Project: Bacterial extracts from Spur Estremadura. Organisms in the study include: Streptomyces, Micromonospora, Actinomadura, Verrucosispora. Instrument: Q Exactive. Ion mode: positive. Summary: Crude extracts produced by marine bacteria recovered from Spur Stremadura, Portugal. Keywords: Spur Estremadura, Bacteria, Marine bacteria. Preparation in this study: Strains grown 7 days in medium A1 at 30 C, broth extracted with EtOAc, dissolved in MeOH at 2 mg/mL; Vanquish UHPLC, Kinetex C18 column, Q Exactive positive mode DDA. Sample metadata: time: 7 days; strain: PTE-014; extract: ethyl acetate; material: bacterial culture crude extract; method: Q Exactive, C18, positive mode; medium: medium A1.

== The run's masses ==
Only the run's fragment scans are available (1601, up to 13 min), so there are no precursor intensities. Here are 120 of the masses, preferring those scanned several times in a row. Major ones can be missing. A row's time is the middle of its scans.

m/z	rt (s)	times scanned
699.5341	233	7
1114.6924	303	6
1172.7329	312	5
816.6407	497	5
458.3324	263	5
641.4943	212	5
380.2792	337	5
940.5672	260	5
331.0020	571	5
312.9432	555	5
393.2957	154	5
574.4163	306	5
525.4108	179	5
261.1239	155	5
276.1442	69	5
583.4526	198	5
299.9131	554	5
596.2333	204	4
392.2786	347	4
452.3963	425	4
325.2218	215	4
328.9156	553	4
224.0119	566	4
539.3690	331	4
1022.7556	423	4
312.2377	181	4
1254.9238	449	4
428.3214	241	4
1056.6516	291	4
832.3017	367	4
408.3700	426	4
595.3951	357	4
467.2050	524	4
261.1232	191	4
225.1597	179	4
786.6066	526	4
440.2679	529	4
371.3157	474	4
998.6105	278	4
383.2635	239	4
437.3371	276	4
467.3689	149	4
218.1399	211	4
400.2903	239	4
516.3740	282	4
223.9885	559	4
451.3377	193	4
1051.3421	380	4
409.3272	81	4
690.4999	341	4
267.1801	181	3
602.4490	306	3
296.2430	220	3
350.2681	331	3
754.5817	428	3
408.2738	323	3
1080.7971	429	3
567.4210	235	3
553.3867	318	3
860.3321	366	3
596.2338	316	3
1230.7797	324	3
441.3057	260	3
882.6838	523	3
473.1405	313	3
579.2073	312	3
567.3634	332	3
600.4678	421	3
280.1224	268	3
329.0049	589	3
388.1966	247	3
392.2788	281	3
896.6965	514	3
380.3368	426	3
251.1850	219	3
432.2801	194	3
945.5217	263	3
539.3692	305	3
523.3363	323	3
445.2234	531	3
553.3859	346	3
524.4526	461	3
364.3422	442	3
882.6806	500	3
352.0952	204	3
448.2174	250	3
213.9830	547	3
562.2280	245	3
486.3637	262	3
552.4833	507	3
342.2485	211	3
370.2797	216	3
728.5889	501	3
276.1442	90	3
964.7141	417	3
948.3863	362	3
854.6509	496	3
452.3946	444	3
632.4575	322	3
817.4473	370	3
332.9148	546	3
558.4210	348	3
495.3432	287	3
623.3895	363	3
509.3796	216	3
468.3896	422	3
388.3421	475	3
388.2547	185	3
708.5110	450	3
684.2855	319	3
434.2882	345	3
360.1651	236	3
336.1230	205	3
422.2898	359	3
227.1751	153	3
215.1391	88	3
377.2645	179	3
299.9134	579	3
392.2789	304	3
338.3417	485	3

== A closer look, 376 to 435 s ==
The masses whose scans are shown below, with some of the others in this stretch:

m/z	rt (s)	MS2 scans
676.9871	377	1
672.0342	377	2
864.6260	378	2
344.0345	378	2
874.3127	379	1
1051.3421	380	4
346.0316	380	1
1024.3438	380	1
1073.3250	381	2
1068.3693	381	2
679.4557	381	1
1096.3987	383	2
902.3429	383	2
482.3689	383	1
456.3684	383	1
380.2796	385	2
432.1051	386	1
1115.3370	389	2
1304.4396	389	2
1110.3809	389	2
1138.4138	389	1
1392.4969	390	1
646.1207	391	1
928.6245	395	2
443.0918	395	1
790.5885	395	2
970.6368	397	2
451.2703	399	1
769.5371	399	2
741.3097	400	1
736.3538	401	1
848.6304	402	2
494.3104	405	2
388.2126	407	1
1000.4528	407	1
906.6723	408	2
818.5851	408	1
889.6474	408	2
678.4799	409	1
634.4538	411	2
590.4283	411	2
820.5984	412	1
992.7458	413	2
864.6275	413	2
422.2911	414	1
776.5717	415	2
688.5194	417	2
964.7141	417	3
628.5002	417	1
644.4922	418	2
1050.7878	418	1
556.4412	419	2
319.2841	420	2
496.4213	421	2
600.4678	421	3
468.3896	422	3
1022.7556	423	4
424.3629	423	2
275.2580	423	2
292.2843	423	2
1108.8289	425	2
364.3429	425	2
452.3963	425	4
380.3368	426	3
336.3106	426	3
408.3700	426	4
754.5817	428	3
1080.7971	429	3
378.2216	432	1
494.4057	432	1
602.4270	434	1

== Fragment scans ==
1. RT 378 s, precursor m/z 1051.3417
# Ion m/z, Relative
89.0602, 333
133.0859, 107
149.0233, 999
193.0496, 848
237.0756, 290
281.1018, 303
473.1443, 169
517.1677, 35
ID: Best ion formula, uncertain: C52H59O23+. (p = 0.61).
Structure candidates for C52H58O23 [M+H]+, most likely first: Cochphthester G, O=C(OCCOCCO)c1ccccc1C(=O)OCCOCCOC(=O)c1ccccc1C(=O)OCCOCCOC(=O)c1ccccc1C(=O)OCCOCCOC(=O)c1ccccc1C(=O)OCCOCCO, p=16% | O=C(OCCO)c1ccccc1C(=O)OCCOCCOC(=O)c1ccccc1C(=O)OCCOCCOC(=O)c1ccccc1C(=O)OCCOCCOC(=O)c1ccccc1C(=O)OCCOCCOCCO (in silico), p=6% | O=C(O)c1ccccc1C(=O)OCCOCCOCCOCCOC(=O)c1ccccc1C(=O)OCCOCCOC(=O)c1ccccc1C(=O)OCCOCCOCCOCCOC(=O)c1ccccc1C(=O)O (in silico), p=3% | other, p=75%
Peaks: 473.1443 C24H25O10+ | 281.1018 C14H17O6+ | 237.0756 C12H13O5+ | 193.0496 C10H9O4+ | 149.0233 C8H5O3+ | 133.0859 C6H13O3+ | 89.0602 C4H9O2+

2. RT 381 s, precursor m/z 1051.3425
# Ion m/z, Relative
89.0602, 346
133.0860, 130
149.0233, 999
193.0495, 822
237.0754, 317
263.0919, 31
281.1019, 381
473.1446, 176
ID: Best ion formula, uncertain: C52H59O23+. (p = 0.61).
Structure candidates for C52H58O23 [M+H]+, most likely first: Cochphthester G, O=C(OCCOCCO)c1ccccc1C(=O)OCCOCCOC(=O)c1ccccc1C(=O)OCCOCCOC(=O)c1ccccc1C(=O)OCCOCCOC(=O)c1ccccc1C(=O)OCCOCCO, p=16% | O=C(OCCO)c1ccccc1C(=O)OCCOCCOC(=O)c1ccccc1C(=O)OCCOCCOC(=O)c1ccccc1C(=O)OCCOCCOC(=O)c1ccccc1C(=O)OCCOCCOCCO (in silico), p=6% | O=C(O)c1ccccc1C(=O)OCCOCCOCCOCCOC(=O)c1ccccc1C(=O)OCCOCCOC(=O)c1ccccc1C(=O)OCCOCCOCCOCCOC(=O)c1ccccc1C(=O)O (in silico), p=3% | other, p=75%
Peaks: 473.1446 C24H25O10+ | 281.1019 C14H17O6+ | 237.0754 C12H13O5+ | 193.0495 C10H9O4+ | 149.0233 C8H5O3+ | 133.0860 C6H13O3+ | 89.0602 C4H9O2+

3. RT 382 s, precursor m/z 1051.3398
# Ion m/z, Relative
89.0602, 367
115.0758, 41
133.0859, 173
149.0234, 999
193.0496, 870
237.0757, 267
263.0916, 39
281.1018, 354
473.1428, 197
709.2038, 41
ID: Best ion formula, uncertain: C52H59O23+. (p = 0.61).
Structure candidates for C52H58O23 [M+H]+, most likely first: Cochphthester G, O=C(OCCOCCO)c1ccccc1C(=O)OCCOCCOC(=O)c1ccccc1C(=O)OCCOCCOC(=O)c1ccccc1C(=O)OCCOCCOC(=O)c1ccccc1C(=O)OCCOCCO, p=16% | O=C(OCCO)c1ccccc1C(=O)OCCOCCOC(=O)c1ccccc1C(=O)OCCOCCOC(=O)c1ccccc1C(=O)OCCOCCOC(=O)c1ccccc1C(=O)OCCOCCOCCO (in silico), p=6% | O=C(O)c1ccccc1C(=O)OCCOCCOCCOCCOC(=O)c1ccccc1C(=O)OCCOCCOC(=O)c1ccccc1C(=O)OCCOCCOCCOCCOC(=O)c1ccccc1C(=O)O (in silico), p=3% | other, p=75%
Peaks: 473.1428 C24H25O10+ | 281.1018 C14H17O6+ | 237.0757 C12H13O5+ | 193.0496 C10H9O4+ | 149.0234 C8H5O3+ | 133.0859 C6H13O3+ | 115.0758 C6H11O2+ | 89.0602 C4H9O2+

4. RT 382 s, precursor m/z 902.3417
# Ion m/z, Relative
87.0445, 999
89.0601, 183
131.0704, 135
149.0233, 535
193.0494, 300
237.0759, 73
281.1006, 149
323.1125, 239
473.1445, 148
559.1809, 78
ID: Small ions: 89.0601 C4H9O2+, 87.0445 C4H7O2+. Commonly read as 89.0601 (polyethylene glycol unit), though other structures fit.

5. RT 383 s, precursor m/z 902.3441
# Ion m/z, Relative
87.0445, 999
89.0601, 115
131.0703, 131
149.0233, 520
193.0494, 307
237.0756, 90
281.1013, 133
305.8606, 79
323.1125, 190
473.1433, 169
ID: Small ions: 89.0601 C4H9O2+, 87.0445 C4H7O2+.

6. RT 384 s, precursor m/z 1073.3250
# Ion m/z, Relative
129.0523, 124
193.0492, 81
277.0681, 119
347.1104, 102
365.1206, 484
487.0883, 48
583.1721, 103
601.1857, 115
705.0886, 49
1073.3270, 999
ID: [M+Na]+ of C52H58O23, probably Cochphthester G, O=C(OCCOCCO)c1ccccc1C(=O)OCCOCCOC(=O)c1ccccc1C(=O)OCCOCCOC(=O)c1ccccc1C(=O)OCCOCCOC(=O)c1ccccc1C(=O)OCCOCCO. (p = 0.73).
Structure candidates for C52H58O23 [M+Na]+, most likely first: Cochphthester G, O=C(OCCOCCO)c1ccccc1C(=O)OCCOCCOC(=O)c1ccccc1C(=O)OCCOCCOC(=O)c1ccccc1C(=O)OCCOCCOC(=O)c1ccccc1C(=O)OCCOCCO, p=73% | other, p=27%
Peaks: 1073.3270 C52H58NaO23+ precursor | 365.1206 C16H22NaO8+ | 347.1104 C16H20NaO7+ | 277.0681 C12H14NaO6+ | 193.0492 C10H9O4+ | 129.0523 C4H10NaO3+

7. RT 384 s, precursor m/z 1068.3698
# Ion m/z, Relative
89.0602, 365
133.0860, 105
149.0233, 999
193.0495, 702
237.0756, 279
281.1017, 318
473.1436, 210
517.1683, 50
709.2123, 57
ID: Elutes with scan 6, and the two masses fit one molecule, C52H58O23, as [M+Na]+ there and [M+NH4]+ here. That would make the ion C52H62NO23+.
Structure candidates for C52H58O23 [M+NH4]+, most likely first: Cochphthester G, O=C(OCCOCCO)c1ccccc1C(=O)OCCOCCOC(=O)c1ccccc1C(=O)OCCOCCOC(=O)c1ccccc1C(=O)OCCOCCOC(=O)c1ccccc1C(=O)OCCOCCO, p=14% | O=C(OCCO)c1ccccc1C(=O)OCCOCCOC(=O)c1ccccc1C(=O)OCCOCCOC(=O)c1ccccc1C(=O)OCCOCCOC(=O)c1ccccc1C(=O)OCCOCCOCCO (in silico), p=4% | other, p=82%
Peaks: 709.2123 C36H37O15+ | 473.1436 C24H25O10+ | 281.1017 C14H17O6+ | 237.0756 C12H13O5+ | 193.0495 C10H9O4+ | 149.0233 C8H5O3+ | 133.0860 C6H13O3+ | 89.0602 C4H9O2+

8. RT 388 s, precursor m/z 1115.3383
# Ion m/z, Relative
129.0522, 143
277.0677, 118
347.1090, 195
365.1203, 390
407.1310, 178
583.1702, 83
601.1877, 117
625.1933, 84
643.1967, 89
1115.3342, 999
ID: Ion C54H60NaO24+, likely [M+Na]+ of C54H60O24; structure open. (p = 0.86).
Structure candidates for C54H60O24 [M+Na]+, most likely first: CC(=O)OCCOCCOC(=O)c1ccccc1C(=O)OCCOCCOC(=O)c1ccccc1C(=O)OCCOCCOC(=O)c1ccccc1C(=O)OCCOCCOC(=O)c1ccccc1C(=O)OCCOCCO (in silico), p=16% | other, p=84%
Peaks: 1115.3342 C54H60NaO24+ precursor | 277.0677 C12H14NaO6+ | 129.0522 C4H10NaO3+

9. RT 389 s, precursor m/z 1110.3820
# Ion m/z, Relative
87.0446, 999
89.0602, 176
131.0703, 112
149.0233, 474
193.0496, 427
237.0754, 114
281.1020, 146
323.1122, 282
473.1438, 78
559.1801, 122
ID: Elutes with scan 8, and the two masses fit one molecule, C54H60O24, as [M+Na]+ there and [M+NH4]+ here. That would make the ion C54H64NO24+.
Structure candidates for C54H60O24 [M+NH4]+, most likely first: CC(=O)OCCOCCOC(=O)c1ccccc1C(=O)OCCOCCOC(=O)c1ccccc1C(=O)OCCOCCOC(=O)c1ccccc1C(=O)OCCOCCOC(=O)c1ccccc1C(=O)OCCOCCO (in silico), p=16% | other, p=84%
Peaks: 473.1438 C24H25O10+ | 323.1122 C16H19O7+ | 281.1020 C14H17O6+ | 237.0754 C12H13O5+ | 193.0496 C10H9O4+ | 149.0233 C8H5O3+ | 131.0703 C6H11O3+ | 89.0602 C4H9O2+ | 87.0446 C4H7O2+

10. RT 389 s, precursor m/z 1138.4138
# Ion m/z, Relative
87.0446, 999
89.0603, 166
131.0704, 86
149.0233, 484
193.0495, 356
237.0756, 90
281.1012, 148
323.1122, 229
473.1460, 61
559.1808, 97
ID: Small ions: 89.0603 C4H9O2+, 87.0446 C4H7O2+. Commonly read as 89.0603 (polyethylene glycol unit), though other structures fit.

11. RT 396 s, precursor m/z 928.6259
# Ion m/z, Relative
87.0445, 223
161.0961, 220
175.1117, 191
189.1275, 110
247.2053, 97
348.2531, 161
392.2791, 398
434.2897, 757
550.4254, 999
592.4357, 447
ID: Small ions: 87.0445 C4H7O2+.

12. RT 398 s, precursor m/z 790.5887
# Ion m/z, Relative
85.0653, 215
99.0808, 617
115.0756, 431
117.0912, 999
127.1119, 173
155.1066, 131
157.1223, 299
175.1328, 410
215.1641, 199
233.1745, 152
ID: Ion C39H84NO14+, likely [M+NH4]+ of C39H80O14; structure open. (p = 0.82).
Structure candidates for C39H80O14 [M+NH4]+, most likely first: CC(O)COC(C)COC(C)COC(C)COC(C)COC(C)COC(C)COC(C)COC(C)COC(C)COC(C)COC(C)COC(C)CO, p=28% | other, p=72%
Peaks: 233.1745 C12H25O4+ | 215.1641 C12H23O3+ | 175.1328 C9H19O3+ | 157.1223 C9H17O2+ | 155.1066 C9H15O2+ | 127.1119 C8H15O+ | 117.0912 C6H13O2+ | 115.0756 C6H11O2+ | 99.0808 C6H11O+ | 85.0653 C5H9O+

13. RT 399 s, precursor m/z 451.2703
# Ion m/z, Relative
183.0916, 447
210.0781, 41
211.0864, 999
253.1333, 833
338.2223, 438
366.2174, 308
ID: The ion is C26H35N4O3+. (p = 0.92).
Peaks: 366.2174 C22H28N3O2+ (loss of C4H7NO) | 338.2223 C21H28N3O+ (loss of C5H7NO2) | 253.1333 C16H17N2O+ (loss of C10H18N2O2) | 211.0864 C13H11N2O+ | 183.0916 C12H11N2+

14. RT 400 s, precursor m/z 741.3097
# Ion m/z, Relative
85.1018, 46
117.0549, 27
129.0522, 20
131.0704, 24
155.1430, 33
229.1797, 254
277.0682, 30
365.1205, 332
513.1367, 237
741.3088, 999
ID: Ion C37H50NaO14+, likely [M+Na]+ of C37H50O14; structure open. (p = 0.90).
Peaks: 741.3088 C37H50NaO14+ precursor | 277.0682 C12H14NaO6+ | 229.1797 C13H25O3+ | 155.1430 C10H19O+ | 131.0704 C6H11O3+ | 129.0522 C4H10NaO3+ | 117.0549 C5H9O3+ | 85.1018 C6H13+

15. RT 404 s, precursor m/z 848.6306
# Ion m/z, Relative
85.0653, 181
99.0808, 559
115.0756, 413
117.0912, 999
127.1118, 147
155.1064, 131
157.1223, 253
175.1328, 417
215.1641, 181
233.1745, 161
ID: [M+NH4]+ of C42H86O15; best candidate, uncertain: CC(O)COC(C)COC(C)COC(C)COC(C)COC(C)COC(C)COC(C)COC(C)COC(C)COC(C)COC(C)COC(C)COC(C)CO. (p = 0.54).
Structure candidates for C42H86O15 [M+NH4]+, most likely first: CC(O)COC(C)COC(C)COC(C)COC(C)COC(C)COC(C)COC(C)COC(C)COC(C)COC(C)COC(C)COC(C)COC(C)CO, p=54% | OCCCOCCCOCCCOCCCOCCCOCCCOCCCOCCCOCCCOCCCOCCCOCCCOCCCOCCCO, p=8% | other, p=38%
Peaks: 233.1745 C12H25O4+ | 215.1641 C12H23O3+ | 175.1328 C9H19O3+ | 157.1223 C9H17O2+ | 155.1064 C9H15O2+ | 127.1118 C8H15O+ | 117.0912 C6H13O2+ | 115.0756 C6H11O2+ | 99.0808 C6H11O+ | 85.0653 C5H9O+

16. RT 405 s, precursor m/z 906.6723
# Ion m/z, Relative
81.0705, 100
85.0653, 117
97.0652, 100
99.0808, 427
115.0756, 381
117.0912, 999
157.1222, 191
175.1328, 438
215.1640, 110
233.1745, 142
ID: Ion C45H96NO16+, likely [M+NH4]+ of C45H92O16; structure open. (p = 0.90).
Structure candidates for C45H92O16 [M+NH4]+, most likely first: CC(O)COC(C)COC(C)COC(C)COC(C)COC(C)COC(C)COC(C)COC(C)COC(C)COC(C)COC(C)COC(C)COC(C)COC(C)CO, p=47% | OCCCOCCCOCCCOCCCOCCCOCCCOCCCOCCCOCCCOCCCOCCCOCCCOCCCOCCCOCCCO (in silico), p=3% | other, p=50%
Peaks: 233.1745 C12H25O4+ | 215.1640 C12H23O3+ | 175.1328 C9H19O3+ | 157.1222 C9H17O2+ | 117.0912 C6H13O2+ | 115.0756 C6H11O2+ | 99.0808 C6H11O+ | 97.0652 C6H9O+ | 85.0653 C5H9O+ | 81.0705 C6H9+

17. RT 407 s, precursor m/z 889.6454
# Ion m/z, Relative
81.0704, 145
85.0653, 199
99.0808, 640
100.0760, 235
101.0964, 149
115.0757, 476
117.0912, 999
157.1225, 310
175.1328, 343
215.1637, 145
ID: Appears at about the same time as scan 16, and the two masses fit one molecule, C45H92O16, as [M+NH4]+ there and [M+H]+ here. So this ion is probably C45H93O16+.
Structure candidates for C45H92O16 [M+H]+, most likely first: CC(O)COC(C)COC(C)COC(C)COC(C)COC(C)COC(C)COC(C)COC(C)COC(C)COC(C)COC(C)COC(C)COC(C)COC(C)CO, p=34% | OCCCOCCCOCCCOCCCOCCCOCCCOCCCOCCCOCCCOCCCOCCCOCCCOCCCOCCCOCCCO (in silico), p=5% | other, p=61%
Peaks: 215.1637 C12H23O3+ | 175.1328 C9H19O3+ | 157.1225 C9H17O2+ | 117.0912 C6H13O2+ | 115.0757 C6H11O2+ | 101.0964 C6H13O+ | 99.0808 C6H11O+ | 85.0653 C5H9O+ | 81.0704 C6H9+

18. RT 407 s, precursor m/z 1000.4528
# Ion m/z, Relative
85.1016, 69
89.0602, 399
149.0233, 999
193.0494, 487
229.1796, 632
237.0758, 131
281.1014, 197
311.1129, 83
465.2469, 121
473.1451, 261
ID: Small ions: 89.0602 C4H9O2+, 85.1016 C6H13+. Commonly read as 89.0602 (polyethylene glycol unit), though other structures fit.

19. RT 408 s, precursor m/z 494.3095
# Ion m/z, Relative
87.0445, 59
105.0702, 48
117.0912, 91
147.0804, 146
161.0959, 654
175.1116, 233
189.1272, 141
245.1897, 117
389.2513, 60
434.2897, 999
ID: The ion is C27H44NO7+. (p = 0.93).
Peaks: 434.2897 C25H40NO5+ (loss of C2H4O2) | 389.2513 C20H37O7+ (loss of C7H7N) | 245.1897 C17H25O+ | 189.1272 C13H17O+ | 175.1116 C12H15O+ | 161.0959 C11H13O+ | 147.0804 C10H11O+ | 117.0912 C6H13O2+ | 105.0702 C8H9+ | 87.0445 C4H7O2+

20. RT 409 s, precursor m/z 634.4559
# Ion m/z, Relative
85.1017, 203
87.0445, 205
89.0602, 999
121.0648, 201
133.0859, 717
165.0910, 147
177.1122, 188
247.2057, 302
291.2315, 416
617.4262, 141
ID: The ion is C33H64NO10+. (p = 0.92).
Peaks: 617.4262 C33H61O10+ (loss of NH3) | 291.2315 C19H31O2+ | 247.2057 C17H27O+ | 177.1122 C8H17O4+ | 165.0910 C10H13O2+ | 133.0859 C6H13O3+ | 121.0648 C8H9O+ | 89.0602 C4H9O2+ | 87.0445 C4H7O2+ | 85.1017 C6H13+

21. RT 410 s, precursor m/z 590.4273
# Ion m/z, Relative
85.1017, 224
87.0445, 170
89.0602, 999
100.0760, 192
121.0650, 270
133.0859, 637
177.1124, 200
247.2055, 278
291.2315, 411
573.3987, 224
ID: The ion is C31H60NO9+. (p = 1.00). Class: Phenol ethers.
Peaks: 573.3987 C31H57O9+ (loss of NH3) | 291.2315 C19H31O2+ | 247.2055 C17H27O+ | 121.0650 C8H9O+ | 87.0445 C4H7O2+ | 85.1017 C6H13+

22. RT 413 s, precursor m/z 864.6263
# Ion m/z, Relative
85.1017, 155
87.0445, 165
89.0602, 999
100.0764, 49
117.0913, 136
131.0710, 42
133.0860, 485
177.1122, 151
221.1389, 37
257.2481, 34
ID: Ion C42H90NO16+, likely [M+NH4]+ of C42H86O16; structure open. (p = 0.90).
Peaks: 177.1122 C8H17O4+ | 133.0860 C6H13O3+ | 131.0710 C6H11O3+ | 117.0913 C6H13O2+ | 89.0602 C4H9O2+ | 87.0445 C4H7O2+ | 85.1017 C6H13+

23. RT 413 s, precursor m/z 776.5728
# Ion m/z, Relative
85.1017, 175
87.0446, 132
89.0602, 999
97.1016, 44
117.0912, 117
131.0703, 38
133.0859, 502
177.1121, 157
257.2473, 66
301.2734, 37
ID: Ion C38H82NO14+, likely [M+NH4]+ of C38H78O14; structure open. (p = 0.91).
Peaks: 257.2473 C16H33O2+ | 177.1121 C8H17O4+ | 133.0859 C6H13O3+ | 117.0912 C6H13O2+ | 97.1016 C7H13+ | 89.0602 C4H9O2+ | 87.0446 C4H7O2+ | 85.1017 C6H13+

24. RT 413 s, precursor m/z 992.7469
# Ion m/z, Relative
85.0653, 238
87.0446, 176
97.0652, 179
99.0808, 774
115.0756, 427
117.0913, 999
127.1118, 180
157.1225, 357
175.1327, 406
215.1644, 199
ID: Best ion formula, uncertain: C50H106NO17+. (p = 0.59).
Peaks: 215.1644 C12H23O3+ | 175.1327 C9H19O3+ | 157.1225 C9H17O2+ | 127.1118 C8H15O+ | 117.0913 C6H13O2+ | 115.0756 C6H11O2+ | 99.0808 C6H11O+ | 97.0652 C6H9O+ | 87.0446 C4H7O2+ | 85.0653 C5H9O+

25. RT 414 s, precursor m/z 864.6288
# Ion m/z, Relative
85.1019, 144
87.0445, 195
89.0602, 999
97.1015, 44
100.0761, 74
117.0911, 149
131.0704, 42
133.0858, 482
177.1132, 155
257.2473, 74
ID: Ion C42H90NO16+, likely [M+NH4]+ of C42H86O16; structure open. (p = 0.89). Class: Organooxygen compounds.
Peaks: 257.2473 C16H33O2+ | 177.1132 C8H17O4+ | 133.0858 C6H13O3+ | 131.0704 C6H11O3+ | 117.0911 C6H13O2+ | 97.1015 C7H13+ | 89.0602 C4H9O2+ | 87.0445 C4H7O2+ | 85.1019 C6H13+

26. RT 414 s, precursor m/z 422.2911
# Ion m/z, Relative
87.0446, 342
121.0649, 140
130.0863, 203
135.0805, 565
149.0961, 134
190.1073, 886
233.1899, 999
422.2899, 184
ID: Best ion formula, uncertain: C24H40NO5+. (p = 0.89).
Peaks: 422.2899 C24H40NO5+ precursor | 233.1899 C16H25O+ (loss of C8H15NO4) | 190.1073 C8H16NO4+ | 149.0961 C10H13O+ | 135.0805 C9H11O+ | 130.0863 C6H12NO2+ | 121.0649 C8H9O+ | 87.0446 C4H7O2+

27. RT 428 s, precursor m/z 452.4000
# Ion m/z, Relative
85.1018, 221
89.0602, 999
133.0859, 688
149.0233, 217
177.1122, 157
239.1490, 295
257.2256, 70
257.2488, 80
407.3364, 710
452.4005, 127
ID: Small ions: 89.0602 C4H9O2+, 85.1018 C6H13+. Commonly read as 89.0602 (polyethylene glycol unit), though other structures fit.

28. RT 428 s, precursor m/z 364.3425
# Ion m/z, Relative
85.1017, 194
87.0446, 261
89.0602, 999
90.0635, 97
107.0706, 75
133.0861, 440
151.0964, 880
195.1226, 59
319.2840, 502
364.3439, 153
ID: [M+NH4]+ of C20H42O4; a weak lead is 2-[2-(2-tetradecoxyethoxy)ethoxy]ethanol, CCCCCCCCCCCCCCOCCOCCOCCO or something close to it. (p = 0.52).
Peaks: 364.3439 C20H46NO4+ precursor | 319.2840 C18H39O4+ (loss of C2H7N) | 151.0964 C6H15O4+ | 107.0706 C4H11O3+ | 87.0446 C4H7O2+ | 85.1017 C6H13+

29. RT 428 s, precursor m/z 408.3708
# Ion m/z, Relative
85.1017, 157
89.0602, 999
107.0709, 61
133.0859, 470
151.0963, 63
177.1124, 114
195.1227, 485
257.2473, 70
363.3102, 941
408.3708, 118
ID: [M+NH4]+ of C22H46O5; a weak lead is 2-[2-[2-(2-tetradecoxyethoxy)ethoxy]ethoxy]ethanol, CCCCCCCCCCCCCCOCCOCCOCCOCCO or something close to it. (p = 0.52).
Peaks: 408.3708 C22H50NO5+ precursor | 363.3102 C20H43O5+ (loss of C2H7N) | 195.1227 C8H19O5+ | 151.0963 C6H15O4+ | 107.0709 C4H11O3+ | 85.1017 C6H13+

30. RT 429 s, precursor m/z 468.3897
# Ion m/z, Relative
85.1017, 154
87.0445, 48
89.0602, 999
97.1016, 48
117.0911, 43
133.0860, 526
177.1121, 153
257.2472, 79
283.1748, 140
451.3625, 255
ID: Ion C24H54NO7+, likely [M+NH4]+ of C24H50O7; structure open. (p = 0.82).
Structure candidates for C24H50O7 [M+NH4]+, most likely first: Hexaethylene glycol monododecyl ether, CCCCCCCCCCCCOCCOCCOCCOCCOCCOCCO, p=38% | CCCCCCCCCCC(C)OCCOCCOCCOCCOCCOCCO (in silico), p=5% | other, p=57%
Peaks: 451.3625 C24H51O7+ (loss of NH3) | 283.1748 C12H27O7+ (loss of C12H27N) | 257.2472 C16H33O2+ | 117.0911 C6H13O2+ | 97.1016 C7H13+ | 87.0445 C4H7O2+ | 85.1017 C6H13+

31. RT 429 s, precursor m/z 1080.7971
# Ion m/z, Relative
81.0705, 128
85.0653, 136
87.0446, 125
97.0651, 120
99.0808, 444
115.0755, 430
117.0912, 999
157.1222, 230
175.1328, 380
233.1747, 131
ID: [M+NH4]+ of C54H110O19; best candidate, uncertain: CC(O)COC(C)COC(C)COC(C)COC(C)COC(C)COC(C)COC(C)COC(C)COC(C)COC(C)COC(C)COC(C)COC(C)COC(C)COC(C)COC(C)COC(C)CO. (p = 0.63). Class: Organooxygen compounds.
Structure candidates for C54H110O19 [M+NH4]+, most likely first: CC(O)COC(C)COC(C)COC(C)COC(C)COC(C)COC(C)COC(C)COC(C)COC(C)COC(C)COC(C)COC(C)COC(C)COC(C)COC(C)COC(C)COC(C)CO, p=63% | other, p=37%
Peaks: 233.1747 C12H25O4+ | 175.1328 C9H19O3+ | 157.1222 C9H17O2+ | 117.0912 C6H13O2+ | 115.0755 C6H11O2+ | 99.0808 C6H11O+ | 97.0651 C6H9O+ | 87.0446 C4H7O2+ | 85.0653 C5H9O+ | 81.0705 C6H9+

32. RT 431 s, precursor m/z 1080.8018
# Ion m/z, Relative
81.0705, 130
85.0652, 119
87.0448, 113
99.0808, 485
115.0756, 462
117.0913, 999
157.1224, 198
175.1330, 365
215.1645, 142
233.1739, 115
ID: [M+NH4]+ of C54H110O19; best candidate, uncertain: CC(O)COC(C)COC(C)COC(C)COC(C)COC(C)COC(C)COC(C)COC(C)COC(C)COC(C)COC(C)COC(C)COC(C)COC(C)COC(C)COC(C)COC(C)CO. (p = 0.63).
Structure candidates for C54H110O19 [M+NH4]+, most likely first: CC(O)COC(C)COC(C)COC(C)COC(C)COC(C)COC(C)COC(C)COC(C)COC(C)COC(C)COC(C)COC(C)COC(C)COC(C)COC(C)COC(C)COC(C)CO, p=63% | other, p=37%
Peaks: 233.1739 C12H25O4+ | 215.1645 C12H23O3+ | 175.1330 C9H19O3+ | 157.1224 C9H17O2+ | 117.0913 C6H13O2+ | 115.0756 C6H11O2+ | 99.0808 C6H11O+ | 87.0448 C4H7O2+ | 85.0652 C5H9O+ | 81.0705 C6H9+

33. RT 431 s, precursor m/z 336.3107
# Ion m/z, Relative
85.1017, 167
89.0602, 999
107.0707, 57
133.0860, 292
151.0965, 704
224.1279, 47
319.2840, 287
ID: [M+NH4]+ of C18H38O4; a weak lead is Triethylene Glycol Monododecyl Ether, CCCCCCCCCCCCOCCOCCOCCO or something close to it. (p = 0.64).
Peaks: 319.2840 C18H39O4+ (loss of NH3) | 151.0965 C6H15O4+ (loss of C12H27N) | 107.0707 C4H11O3+ | 85.1017 C6H13+

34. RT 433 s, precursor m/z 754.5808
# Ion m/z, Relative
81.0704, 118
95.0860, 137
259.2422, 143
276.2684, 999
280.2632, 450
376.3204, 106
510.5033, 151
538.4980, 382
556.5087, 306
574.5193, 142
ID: Ion C43H80NO9+, likely [M+H]+ of C43H79NO9; structure open. (p = 0.92).
Peaks: 574.5193 C37H68NO3+ (loss of C6H12O6) | 556.5087 C37H66NO2+ (loss of C6H14O7) | 510.5033 C36H64N+ | 376.3204 C24H42NO2+ | 280.2632 C18H34NO+ | 276.2684 C19H34N+ | 259.2422 C19H31+ | 95.0860 C7H11+ | 81.0704 C6H9+

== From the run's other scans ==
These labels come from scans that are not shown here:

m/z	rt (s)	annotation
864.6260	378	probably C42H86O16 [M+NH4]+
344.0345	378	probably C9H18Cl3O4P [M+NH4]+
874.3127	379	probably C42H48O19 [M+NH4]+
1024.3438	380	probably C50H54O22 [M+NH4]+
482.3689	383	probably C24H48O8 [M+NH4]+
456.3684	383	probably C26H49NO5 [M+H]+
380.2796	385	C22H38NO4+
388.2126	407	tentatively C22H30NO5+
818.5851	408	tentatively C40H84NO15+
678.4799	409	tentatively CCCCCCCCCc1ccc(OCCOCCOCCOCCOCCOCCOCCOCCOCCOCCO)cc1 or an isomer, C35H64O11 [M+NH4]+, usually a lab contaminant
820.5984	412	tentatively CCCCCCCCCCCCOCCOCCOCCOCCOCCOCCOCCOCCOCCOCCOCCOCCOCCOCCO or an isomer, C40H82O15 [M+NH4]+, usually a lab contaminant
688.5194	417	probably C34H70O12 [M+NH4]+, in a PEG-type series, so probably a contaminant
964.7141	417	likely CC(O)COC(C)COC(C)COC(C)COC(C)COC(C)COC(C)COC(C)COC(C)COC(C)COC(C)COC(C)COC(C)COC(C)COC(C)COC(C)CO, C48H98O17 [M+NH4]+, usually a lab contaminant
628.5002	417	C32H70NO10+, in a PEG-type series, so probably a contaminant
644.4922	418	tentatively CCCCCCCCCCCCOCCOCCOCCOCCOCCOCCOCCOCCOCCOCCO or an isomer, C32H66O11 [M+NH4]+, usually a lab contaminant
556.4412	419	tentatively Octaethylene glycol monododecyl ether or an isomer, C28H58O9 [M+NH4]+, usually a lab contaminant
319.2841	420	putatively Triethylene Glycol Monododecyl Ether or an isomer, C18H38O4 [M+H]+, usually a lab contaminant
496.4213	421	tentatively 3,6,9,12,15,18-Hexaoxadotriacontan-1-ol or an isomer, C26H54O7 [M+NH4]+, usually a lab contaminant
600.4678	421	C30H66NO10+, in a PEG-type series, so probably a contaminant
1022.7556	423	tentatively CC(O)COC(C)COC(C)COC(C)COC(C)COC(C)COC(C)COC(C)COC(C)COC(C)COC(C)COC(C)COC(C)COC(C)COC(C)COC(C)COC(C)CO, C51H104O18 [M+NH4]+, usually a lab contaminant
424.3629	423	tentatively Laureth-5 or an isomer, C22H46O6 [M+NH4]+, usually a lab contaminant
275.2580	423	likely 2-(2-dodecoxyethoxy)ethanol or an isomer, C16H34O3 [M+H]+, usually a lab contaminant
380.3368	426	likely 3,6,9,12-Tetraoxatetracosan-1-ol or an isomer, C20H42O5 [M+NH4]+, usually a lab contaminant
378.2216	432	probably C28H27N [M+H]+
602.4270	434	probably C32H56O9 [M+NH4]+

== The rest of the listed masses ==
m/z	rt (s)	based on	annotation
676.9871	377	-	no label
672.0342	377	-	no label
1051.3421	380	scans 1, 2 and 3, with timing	probably [M+H]+ of the molecule that gives 1073.3250 (likely Cochphthester G)
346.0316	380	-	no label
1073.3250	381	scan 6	likely Cochphthester G, C52H58O23 [M+Na]+
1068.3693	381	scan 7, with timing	probably [M+NH4]+ of the molecule that gives 1073.3250 (likely Cochphthester G)
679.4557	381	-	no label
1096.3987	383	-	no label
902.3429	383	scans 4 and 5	no label
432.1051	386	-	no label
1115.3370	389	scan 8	probably C54H60O24 [M+Na]+
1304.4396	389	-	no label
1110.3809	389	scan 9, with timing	probably [M+NH4]+ of the molecule that gives 1115.3370 (C54H60O24)
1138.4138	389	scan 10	no label
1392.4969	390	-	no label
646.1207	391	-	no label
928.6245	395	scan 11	no label
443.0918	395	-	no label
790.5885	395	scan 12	probably C39H80O14 [M+NH4]+
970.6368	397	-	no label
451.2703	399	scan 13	C26H35N4O3+
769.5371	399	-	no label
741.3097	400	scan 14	probably C37H50O14 [M+Na]+
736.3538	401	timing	probably [M+NH4]+ of the molecule that gives 741.3097 (C37H50O14)
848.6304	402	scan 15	tentatively CC(O)COC(C)COC(C)COC(C)COC(C)COC(C)COC(C)COC(C)COC(C)COC(C)COC(C)COC(C)COC(C)COC(C)CO, C42H86O15 [M+NH4]+, usually a lab contaminant
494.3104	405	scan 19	C27H44NO7+
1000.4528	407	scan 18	no label
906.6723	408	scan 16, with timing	probably [M+NH4]+ of the molecule that gives 889.6474 (C45H92O16)
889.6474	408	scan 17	probably C45H92O16 [M+H]+
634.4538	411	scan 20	C33H64NO10+, in a PEG-type series, so probably a contaminant
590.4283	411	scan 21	C31H60NO9+, in a PEG-type series, so probably a contaminant
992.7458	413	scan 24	tentatively C50H106NO17+
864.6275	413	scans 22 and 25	probably C42H86O16 [M+NH4]+, in a PEG-type series, so probably a contaminant
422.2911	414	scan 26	tentatively C24H40NO5+
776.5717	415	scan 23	probably C38H78O14 [M+NH4]+, in a PEG-type series, so probably a contaminant
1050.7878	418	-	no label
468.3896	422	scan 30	probably C24H50O7 [M+NH4]+, in a PEG-type series, so probably a contaminant
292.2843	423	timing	probably [M+NH4]+ of the molecule that gives 275.2580 (likely 2-(2-dodecoxyethoxy)ethanol or an isomer), usually a lab contaminant
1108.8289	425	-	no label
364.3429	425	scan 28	tentatively 2-[2-(2-tetradecoxyethoxy)ethoxy]ethanol or an isomer, C20H42O4 [M+NH4]+, usually a lab contaminant
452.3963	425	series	likely an ethoxylated polymer, one of a series with steps of C2H4O
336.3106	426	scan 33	tentatively Triethylene Glycol Monododecyl Ether or an isomer, C18H38O4 [M+NH4]+, usually a lab contaminant
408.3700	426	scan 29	tentatively 2-[2-[2-(2-tetradecoxyethoxy)ethoxy]ethoxy]ethanol or an isomer, C22H46O5 [M+NH4]+, usually a lab contaminant
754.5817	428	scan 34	probably C43H79NO9 [M+H]+
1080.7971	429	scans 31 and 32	tentatively CC(O)COC(C)COC(C)COC(C)COC(C)COC(C)COC(C)COC(C)COC(C)COC(C)COC(C)COC(C)COC(C)COC(C)COC(C)COC(C)COC(C)COC(C)CO, C54H110O19 [M+NH4]+, usually a lab contaminant
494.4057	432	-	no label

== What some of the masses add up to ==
- At 381 s, 3 masses probably come from one molecule, likely Cochphthester G (C52H58O23): 1073.3250 [M+Na]+, 1051.3421 [M+H]+ and 1068.3693 [M+NH4]+.
- At 389 s, 2 masses probably come from one molecule, C54H60O24: 1115.3370 [M+Na]+ and 1110.3809 [M+NH4]+.
- At 400 s, 2 masses probably come from one molecule, C37H50O14: 741.3097 [M+Na]+ and 736.3538 [M+NH4]+.
- At 408 s, 2 masses probably come from one molecule, C45H92O16: 889.6474 [M+H]+ and 906.6723 [M+NH4]+.
- At 423 s, 2 masses probably come from one molecule, likely 2-(2-dodecoxyethoxy)ethanol or an isomer (C16H34O3), usually a lab contaminant: 275.2580 [M+H]+ and 292.2843 [M+NH4]+.